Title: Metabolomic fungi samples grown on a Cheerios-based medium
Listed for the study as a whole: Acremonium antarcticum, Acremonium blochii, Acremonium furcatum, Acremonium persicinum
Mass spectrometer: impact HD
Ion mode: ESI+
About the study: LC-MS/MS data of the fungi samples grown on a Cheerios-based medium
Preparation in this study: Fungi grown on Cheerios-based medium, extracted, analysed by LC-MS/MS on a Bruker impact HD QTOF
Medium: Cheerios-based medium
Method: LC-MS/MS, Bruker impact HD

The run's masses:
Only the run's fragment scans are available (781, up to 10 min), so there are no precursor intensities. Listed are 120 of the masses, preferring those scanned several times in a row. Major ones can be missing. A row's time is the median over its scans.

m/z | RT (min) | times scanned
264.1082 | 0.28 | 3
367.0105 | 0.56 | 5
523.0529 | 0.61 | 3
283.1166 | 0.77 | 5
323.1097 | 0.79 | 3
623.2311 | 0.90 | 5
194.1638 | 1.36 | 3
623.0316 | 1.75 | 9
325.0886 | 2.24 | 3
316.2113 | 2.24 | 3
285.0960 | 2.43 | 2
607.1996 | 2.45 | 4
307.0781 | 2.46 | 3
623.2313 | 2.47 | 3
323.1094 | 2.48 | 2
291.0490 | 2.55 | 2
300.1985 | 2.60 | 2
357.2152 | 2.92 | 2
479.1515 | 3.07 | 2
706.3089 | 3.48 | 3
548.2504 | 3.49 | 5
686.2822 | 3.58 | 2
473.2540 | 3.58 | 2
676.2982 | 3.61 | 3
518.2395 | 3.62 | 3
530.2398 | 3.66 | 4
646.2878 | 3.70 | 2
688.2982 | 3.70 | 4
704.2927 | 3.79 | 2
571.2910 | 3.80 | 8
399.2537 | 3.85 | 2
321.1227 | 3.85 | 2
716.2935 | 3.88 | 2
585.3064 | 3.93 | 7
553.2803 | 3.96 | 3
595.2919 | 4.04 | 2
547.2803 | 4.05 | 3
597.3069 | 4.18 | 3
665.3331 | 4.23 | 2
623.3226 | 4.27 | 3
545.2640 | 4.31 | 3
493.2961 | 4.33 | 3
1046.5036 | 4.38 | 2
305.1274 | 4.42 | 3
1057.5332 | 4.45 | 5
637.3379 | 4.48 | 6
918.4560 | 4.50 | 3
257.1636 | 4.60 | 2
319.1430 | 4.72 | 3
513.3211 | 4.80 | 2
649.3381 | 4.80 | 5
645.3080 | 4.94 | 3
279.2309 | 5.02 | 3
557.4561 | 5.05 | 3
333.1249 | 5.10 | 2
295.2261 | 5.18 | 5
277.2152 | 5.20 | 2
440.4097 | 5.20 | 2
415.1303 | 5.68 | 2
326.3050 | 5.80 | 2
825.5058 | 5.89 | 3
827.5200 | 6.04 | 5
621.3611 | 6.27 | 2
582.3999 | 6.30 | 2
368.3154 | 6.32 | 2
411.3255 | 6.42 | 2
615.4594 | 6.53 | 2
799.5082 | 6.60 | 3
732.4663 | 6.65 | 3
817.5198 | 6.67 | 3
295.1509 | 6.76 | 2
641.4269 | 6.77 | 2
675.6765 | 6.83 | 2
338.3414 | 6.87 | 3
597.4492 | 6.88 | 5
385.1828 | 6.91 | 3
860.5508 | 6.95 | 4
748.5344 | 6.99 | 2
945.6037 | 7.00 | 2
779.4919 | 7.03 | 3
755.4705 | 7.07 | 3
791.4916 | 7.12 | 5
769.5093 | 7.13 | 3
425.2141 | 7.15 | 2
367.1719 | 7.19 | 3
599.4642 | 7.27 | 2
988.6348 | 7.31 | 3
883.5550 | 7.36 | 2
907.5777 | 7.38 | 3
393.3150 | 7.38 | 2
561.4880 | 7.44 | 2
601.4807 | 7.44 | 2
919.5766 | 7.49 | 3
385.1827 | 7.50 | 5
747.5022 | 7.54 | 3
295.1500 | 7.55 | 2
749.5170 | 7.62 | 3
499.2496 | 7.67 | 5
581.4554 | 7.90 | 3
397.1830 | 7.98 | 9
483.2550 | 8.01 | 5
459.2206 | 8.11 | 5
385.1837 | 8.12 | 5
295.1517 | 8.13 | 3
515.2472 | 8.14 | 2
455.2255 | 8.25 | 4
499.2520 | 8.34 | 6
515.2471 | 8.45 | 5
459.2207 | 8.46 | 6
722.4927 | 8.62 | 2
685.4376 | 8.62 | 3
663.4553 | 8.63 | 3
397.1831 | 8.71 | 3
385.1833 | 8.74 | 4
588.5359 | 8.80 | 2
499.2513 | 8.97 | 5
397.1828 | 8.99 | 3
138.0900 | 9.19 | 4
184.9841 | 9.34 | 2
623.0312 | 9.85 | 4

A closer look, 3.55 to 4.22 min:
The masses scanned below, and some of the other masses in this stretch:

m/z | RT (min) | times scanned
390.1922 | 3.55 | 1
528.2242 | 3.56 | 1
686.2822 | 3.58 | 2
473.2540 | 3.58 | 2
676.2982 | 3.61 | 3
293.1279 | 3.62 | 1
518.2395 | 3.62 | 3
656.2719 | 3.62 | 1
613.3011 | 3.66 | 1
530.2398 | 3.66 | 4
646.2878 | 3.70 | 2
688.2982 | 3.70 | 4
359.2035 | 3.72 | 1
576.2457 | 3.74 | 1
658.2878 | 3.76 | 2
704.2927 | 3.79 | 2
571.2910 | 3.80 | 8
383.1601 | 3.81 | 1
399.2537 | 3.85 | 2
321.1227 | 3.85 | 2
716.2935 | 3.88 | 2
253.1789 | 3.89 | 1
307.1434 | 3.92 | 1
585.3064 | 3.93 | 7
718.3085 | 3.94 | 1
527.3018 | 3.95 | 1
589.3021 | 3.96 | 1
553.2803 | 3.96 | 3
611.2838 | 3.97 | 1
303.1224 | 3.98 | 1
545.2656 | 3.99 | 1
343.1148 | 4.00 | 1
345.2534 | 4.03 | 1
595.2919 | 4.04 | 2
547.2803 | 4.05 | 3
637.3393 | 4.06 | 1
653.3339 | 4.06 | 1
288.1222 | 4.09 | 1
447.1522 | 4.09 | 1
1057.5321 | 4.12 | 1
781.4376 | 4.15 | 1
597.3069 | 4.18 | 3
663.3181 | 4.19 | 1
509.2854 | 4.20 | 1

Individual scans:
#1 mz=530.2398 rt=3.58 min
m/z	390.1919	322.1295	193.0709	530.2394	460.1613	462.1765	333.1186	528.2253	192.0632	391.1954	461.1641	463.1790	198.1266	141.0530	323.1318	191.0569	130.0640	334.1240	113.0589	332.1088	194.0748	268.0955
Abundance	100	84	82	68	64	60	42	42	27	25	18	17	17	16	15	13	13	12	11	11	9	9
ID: Small ions: 130.0640 C9H8N+, 113.0589 C6H9O2+. Candidate ion formulas, none certain: C25H40NO9S+ 0.22.

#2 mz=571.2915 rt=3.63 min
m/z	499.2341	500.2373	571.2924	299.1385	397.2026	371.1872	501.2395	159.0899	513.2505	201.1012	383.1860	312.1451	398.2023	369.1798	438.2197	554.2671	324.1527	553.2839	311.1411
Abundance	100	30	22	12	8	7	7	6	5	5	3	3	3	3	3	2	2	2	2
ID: Small ions: 159.0899 C10H11N2+. Candidate ion formulas, none certain: C28H44N4NaO5S+ 0.16.

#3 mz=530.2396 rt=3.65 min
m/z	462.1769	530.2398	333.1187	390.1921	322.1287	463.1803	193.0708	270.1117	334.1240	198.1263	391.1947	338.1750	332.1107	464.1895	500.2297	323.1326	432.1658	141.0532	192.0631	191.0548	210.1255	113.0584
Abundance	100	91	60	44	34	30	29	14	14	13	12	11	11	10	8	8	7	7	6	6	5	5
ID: Candidate ion formulas, none certain: C25H40NO9S+ 0.35.

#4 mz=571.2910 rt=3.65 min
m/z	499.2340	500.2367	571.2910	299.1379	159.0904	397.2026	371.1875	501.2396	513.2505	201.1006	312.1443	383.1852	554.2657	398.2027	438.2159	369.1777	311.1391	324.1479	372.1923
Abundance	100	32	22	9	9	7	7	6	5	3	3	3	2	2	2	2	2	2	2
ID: Small ions: 159.0904 C10H11N2+. Candidate ion formulas, none certain: C28H44N4NaO5S+ 0.21.

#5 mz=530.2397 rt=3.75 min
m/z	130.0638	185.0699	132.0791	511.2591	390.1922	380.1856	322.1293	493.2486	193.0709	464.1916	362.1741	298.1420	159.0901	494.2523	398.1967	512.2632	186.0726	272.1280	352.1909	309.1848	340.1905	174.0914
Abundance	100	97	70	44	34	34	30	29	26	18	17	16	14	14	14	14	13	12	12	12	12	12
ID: Mass differences fit C5H8O4 to 398.1967. Small ions: 159.0901 C10H11N2+, 132.0791 C9H10N+, 130.0638 C9H8N+.

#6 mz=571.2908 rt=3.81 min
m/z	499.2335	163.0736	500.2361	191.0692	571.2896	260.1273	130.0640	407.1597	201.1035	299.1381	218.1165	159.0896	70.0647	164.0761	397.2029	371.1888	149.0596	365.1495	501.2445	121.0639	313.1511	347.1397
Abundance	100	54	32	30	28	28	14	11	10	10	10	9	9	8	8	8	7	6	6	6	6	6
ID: Small ions: 159.0896 C10H11N2+, 130.0640 C9H8N+, 121.0639 C8H9O+, 70.0647 C4H8N+.

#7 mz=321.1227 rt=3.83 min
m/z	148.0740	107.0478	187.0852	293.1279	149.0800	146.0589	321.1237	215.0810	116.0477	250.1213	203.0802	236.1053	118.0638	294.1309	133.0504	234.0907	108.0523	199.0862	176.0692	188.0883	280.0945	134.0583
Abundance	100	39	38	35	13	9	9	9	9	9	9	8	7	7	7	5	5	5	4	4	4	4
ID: Tentative composition C19H17N2O3+. (p = 0.70).
Peak formulas, by exact mass: m/z 321.1237 C19H17N2O3+ (precursor); m/z 280.0945 C17H14NO3+; m/z 250.1213 C17H16NO+; m/z 236.1053 C16H14NO+; m/z 203.0802 C11H11N2O2+; m/z 187.0852 C11H11N2O+; m/z 176.0692 C10H10NO2+; m/z 148.0740 C9H10NO+; m/z 146.0589 C9H8NO+; m/z 118.0638 C8H8N+; m/z 116.0477 C8H6N+; m/z 107.0478 C7H7O+

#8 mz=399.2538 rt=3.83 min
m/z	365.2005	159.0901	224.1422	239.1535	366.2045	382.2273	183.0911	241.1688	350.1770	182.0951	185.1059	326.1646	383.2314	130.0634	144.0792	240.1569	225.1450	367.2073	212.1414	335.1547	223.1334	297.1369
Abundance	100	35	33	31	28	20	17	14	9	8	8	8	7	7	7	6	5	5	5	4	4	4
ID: Likely formula C26H30N4 ([M+H]+, ion C26H31N4+).

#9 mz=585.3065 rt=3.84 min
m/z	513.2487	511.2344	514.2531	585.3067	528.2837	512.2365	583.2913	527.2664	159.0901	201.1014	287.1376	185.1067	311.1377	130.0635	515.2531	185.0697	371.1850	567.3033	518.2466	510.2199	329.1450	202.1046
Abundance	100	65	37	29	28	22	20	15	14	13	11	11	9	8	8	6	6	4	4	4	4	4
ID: Small ions: 159.0901 C10H11N2+, 130.0635 C9H8N+.

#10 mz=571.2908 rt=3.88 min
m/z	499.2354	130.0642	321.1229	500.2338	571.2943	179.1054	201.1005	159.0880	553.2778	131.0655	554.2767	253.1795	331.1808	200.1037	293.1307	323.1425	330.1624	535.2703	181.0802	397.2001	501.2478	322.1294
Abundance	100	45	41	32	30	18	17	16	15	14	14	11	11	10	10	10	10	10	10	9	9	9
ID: Best formula C28H36F2N8O3 as [M+H]+; not identified further.
Peak formulas, by exact mass: m/z 571.2943 C28H37F2N8O3+ (precursor); m/z 553.2778 C28H35F2N8O2+; m/z 535.2703 C28H33F2N8O+; m/z 500.2338 C28H28F2N7+; m/z 331.1808 C16H25F2N2O3+; m/z 322.1294 C14H17FN5O3+; m/z 253.1795 C13H22FN4+; m/z 181.0802 C11H11F2+

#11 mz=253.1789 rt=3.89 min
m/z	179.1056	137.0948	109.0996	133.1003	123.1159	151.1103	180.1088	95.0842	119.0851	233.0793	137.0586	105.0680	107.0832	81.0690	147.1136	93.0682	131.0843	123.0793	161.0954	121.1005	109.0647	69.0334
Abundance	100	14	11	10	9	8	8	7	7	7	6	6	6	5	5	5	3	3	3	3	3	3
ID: Likely formula C15H24O3 ([M+H]+, ion C15H25O3+). (p = 0.91).
Peak formulas, by exact mass: m/z 179.1056 C11H15O2+; m/z 151.1103 C10H15O+; m/z 137.0948 C9H13O+; m/z 137.0586 C8H9O2+; m/z 133.1003 C10H13+; m/z 123.1159 C9H15+; m/z 119.0851 C9H11+; m/z 109.0996 C8H13+; m/z 105.0680 C8H9+; m/z 95.0842 C7H11+; m/z 93.0682 C7H9+; m/z 81.0690 C6H9+

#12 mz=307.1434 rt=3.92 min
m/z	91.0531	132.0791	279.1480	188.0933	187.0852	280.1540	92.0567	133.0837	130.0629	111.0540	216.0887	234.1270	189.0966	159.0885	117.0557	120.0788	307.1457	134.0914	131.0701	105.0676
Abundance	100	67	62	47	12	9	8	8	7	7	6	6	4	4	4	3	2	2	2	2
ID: Likely formula C19H18N2O2 ([M+H]+, ion C19H19N2O2+). (p = 0.83).
Peak formulas, by exact mass: m/z 279.1480 C18H19N2O+; m/z 188.0933 C11H12N2O+•; m/z 187.0852 C11H11N2O+; m/z 132.0791 C9H10N+; m/z 111.0540 C5H7N2O+; m/z 91.0531 C7H7+
Candidates for C19H18N2O2 [M+H]+, with the chance of each: 45% diphenylalazine A, CN1C(=O)C(Cc2ccccc2)NC(=O)C1=Cc1ccccc1; 3% O=C1NC(Cc2ccccc2)C(=O)N2Cc3ccccc3CC12; 52% other

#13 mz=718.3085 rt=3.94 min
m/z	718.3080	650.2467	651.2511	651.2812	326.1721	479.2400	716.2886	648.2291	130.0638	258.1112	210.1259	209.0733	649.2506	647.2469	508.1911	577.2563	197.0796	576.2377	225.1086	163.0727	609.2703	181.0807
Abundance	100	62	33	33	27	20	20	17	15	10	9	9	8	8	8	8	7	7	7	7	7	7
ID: Small ions: 130.0638 C9H8N+.

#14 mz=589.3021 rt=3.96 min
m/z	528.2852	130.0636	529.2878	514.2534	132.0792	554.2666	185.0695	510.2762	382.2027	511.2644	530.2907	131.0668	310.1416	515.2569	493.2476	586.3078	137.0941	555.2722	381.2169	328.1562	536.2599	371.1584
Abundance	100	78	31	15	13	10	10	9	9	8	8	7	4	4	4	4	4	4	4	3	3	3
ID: Small ions: 132.0792 C9H10N+, 130.0636 C9H8N+.

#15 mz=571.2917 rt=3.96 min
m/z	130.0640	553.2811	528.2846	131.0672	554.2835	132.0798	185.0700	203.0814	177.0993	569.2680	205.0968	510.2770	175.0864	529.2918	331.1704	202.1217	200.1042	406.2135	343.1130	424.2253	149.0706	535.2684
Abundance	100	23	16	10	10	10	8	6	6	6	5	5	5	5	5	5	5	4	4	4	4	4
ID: Mass differences fit HNCO to 528.2846. Small ions: 132.0798 C9H10N+, 130.0640 C9H8N+.

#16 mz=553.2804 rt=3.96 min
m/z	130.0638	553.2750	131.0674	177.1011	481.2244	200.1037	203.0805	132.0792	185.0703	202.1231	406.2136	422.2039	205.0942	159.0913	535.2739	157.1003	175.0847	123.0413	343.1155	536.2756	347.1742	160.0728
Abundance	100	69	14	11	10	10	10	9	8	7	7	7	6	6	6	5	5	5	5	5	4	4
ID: Small ions: 157.1003 C12H13+, 132.0792 C9H10N+, 130.0638 C9H8N+.

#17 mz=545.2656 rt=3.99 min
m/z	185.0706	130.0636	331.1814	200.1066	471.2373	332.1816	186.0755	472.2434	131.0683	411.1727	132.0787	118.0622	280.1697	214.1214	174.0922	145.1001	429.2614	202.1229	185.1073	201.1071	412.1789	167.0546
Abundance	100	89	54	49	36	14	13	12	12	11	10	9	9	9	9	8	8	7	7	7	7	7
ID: Small ions: 145.1001 C11H13+, 130.0636 C9H8N+.

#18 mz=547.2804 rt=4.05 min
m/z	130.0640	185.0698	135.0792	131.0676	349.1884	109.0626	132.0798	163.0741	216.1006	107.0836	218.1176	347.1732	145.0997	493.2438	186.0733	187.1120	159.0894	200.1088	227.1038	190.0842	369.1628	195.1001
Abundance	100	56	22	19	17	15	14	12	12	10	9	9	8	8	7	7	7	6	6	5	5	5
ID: Tentative composition C32H39N2O6+. (p = 0.66).
Peak formulas, by exact mass: m/z 493.2438 C32H33N2O3+; m/z 349.1884 C22H25N2O2+; m/z 347.1732 C22H23N2O2+; m/z 227.1038 C15H15O2+; m/z 216.1006 C13H14NO2+; m/z 195.1001 C11H15O3+; m/z 190.0842 C11H12NO2+; m/z 185.0698 C11H9N2O+; m/z 163.0741 C10H11O2+; m/z 159.0894 C10H11N2+; m/z 145.0997 C11H13+; m/z 135.0792 C9H11O+; m/z 132.0798 C9H10N+; m/z 130.0640 C9H8N+; m/z 107.0836 C8H11+

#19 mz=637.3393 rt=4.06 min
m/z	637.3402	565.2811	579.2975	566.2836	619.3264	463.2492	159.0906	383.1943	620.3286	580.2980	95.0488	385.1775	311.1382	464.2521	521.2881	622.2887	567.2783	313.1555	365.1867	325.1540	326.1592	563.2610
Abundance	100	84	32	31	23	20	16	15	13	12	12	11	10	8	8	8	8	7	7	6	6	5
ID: Mass differences fit H2O to 619.3264. Small ions: 159.0906 C10H11N2+, 95.0488 C6H7O+. Candidate ion formulas, none certain: C26H49N6O12+ 0.23.

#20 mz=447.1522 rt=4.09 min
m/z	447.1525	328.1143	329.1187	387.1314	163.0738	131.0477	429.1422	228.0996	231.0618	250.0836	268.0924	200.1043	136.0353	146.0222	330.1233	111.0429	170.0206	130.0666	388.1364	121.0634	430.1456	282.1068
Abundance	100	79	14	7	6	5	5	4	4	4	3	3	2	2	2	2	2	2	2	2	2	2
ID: Candidate ion formulas, none certain: C23H24N2NaO6+ 0.20.

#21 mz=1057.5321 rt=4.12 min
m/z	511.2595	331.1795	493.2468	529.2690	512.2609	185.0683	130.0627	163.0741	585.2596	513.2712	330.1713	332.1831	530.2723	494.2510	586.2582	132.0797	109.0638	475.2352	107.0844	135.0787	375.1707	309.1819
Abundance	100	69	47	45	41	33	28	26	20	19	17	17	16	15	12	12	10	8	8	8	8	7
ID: Small ions: 132.0797 C9H10N+, 109.0638 C7H9O+, 107.0844 C8H11+.

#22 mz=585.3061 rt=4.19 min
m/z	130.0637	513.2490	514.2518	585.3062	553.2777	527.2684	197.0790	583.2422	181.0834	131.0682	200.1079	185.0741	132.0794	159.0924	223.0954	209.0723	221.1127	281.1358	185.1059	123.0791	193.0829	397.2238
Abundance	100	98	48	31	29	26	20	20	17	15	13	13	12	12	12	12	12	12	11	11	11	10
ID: Mass differences fit CH4O to 553.2777. Small ions: 132.0794 C9H10N+, 130.0637 C9H8N+.

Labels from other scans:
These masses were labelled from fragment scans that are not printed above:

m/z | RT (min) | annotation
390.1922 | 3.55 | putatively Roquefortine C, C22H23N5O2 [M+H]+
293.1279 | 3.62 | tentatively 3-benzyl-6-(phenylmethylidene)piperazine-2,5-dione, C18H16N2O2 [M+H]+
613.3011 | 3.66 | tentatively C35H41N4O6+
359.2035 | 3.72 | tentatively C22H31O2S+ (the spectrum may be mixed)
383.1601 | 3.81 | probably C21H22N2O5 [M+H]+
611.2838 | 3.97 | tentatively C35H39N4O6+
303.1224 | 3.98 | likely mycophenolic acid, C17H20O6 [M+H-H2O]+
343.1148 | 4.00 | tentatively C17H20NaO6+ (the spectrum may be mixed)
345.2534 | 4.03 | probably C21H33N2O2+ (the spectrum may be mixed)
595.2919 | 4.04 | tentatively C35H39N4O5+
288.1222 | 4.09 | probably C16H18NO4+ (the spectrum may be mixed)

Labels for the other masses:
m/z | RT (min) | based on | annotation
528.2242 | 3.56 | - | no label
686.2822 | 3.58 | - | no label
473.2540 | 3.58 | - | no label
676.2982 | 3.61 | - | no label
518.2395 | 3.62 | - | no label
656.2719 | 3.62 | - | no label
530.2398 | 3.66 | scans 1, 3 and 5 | no label
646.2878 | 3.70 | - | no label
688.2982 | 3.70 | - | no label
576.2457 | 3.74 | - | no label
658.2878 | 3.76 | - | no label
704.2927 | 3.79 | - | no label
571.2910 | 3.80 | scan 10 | probably C28H36F2N8O3 [M+H]+
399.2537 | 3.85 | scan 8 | probably C26H30N4 [M+H]+
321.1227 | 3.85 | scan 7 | tentatively C19H17N2O3+
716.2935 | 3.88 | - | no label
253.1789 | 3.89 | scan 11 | probably C15H24O3 [M+H]+
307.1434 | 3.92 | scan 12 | probably C19H18N2O2 [M+H]+
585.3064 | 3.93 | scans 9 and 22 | no label
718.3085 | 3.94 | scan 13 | no label
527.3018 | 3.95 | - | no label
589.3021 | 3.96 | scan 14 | no label
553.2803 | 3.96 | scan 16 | no label
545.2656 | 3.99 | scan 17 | no label
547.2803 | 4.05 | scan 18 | tentatively C32H39N2O6+
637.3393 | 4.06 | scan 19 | no label
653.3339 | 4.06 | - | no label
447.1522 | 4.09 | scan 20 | no label
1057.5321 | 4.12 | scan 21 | no label
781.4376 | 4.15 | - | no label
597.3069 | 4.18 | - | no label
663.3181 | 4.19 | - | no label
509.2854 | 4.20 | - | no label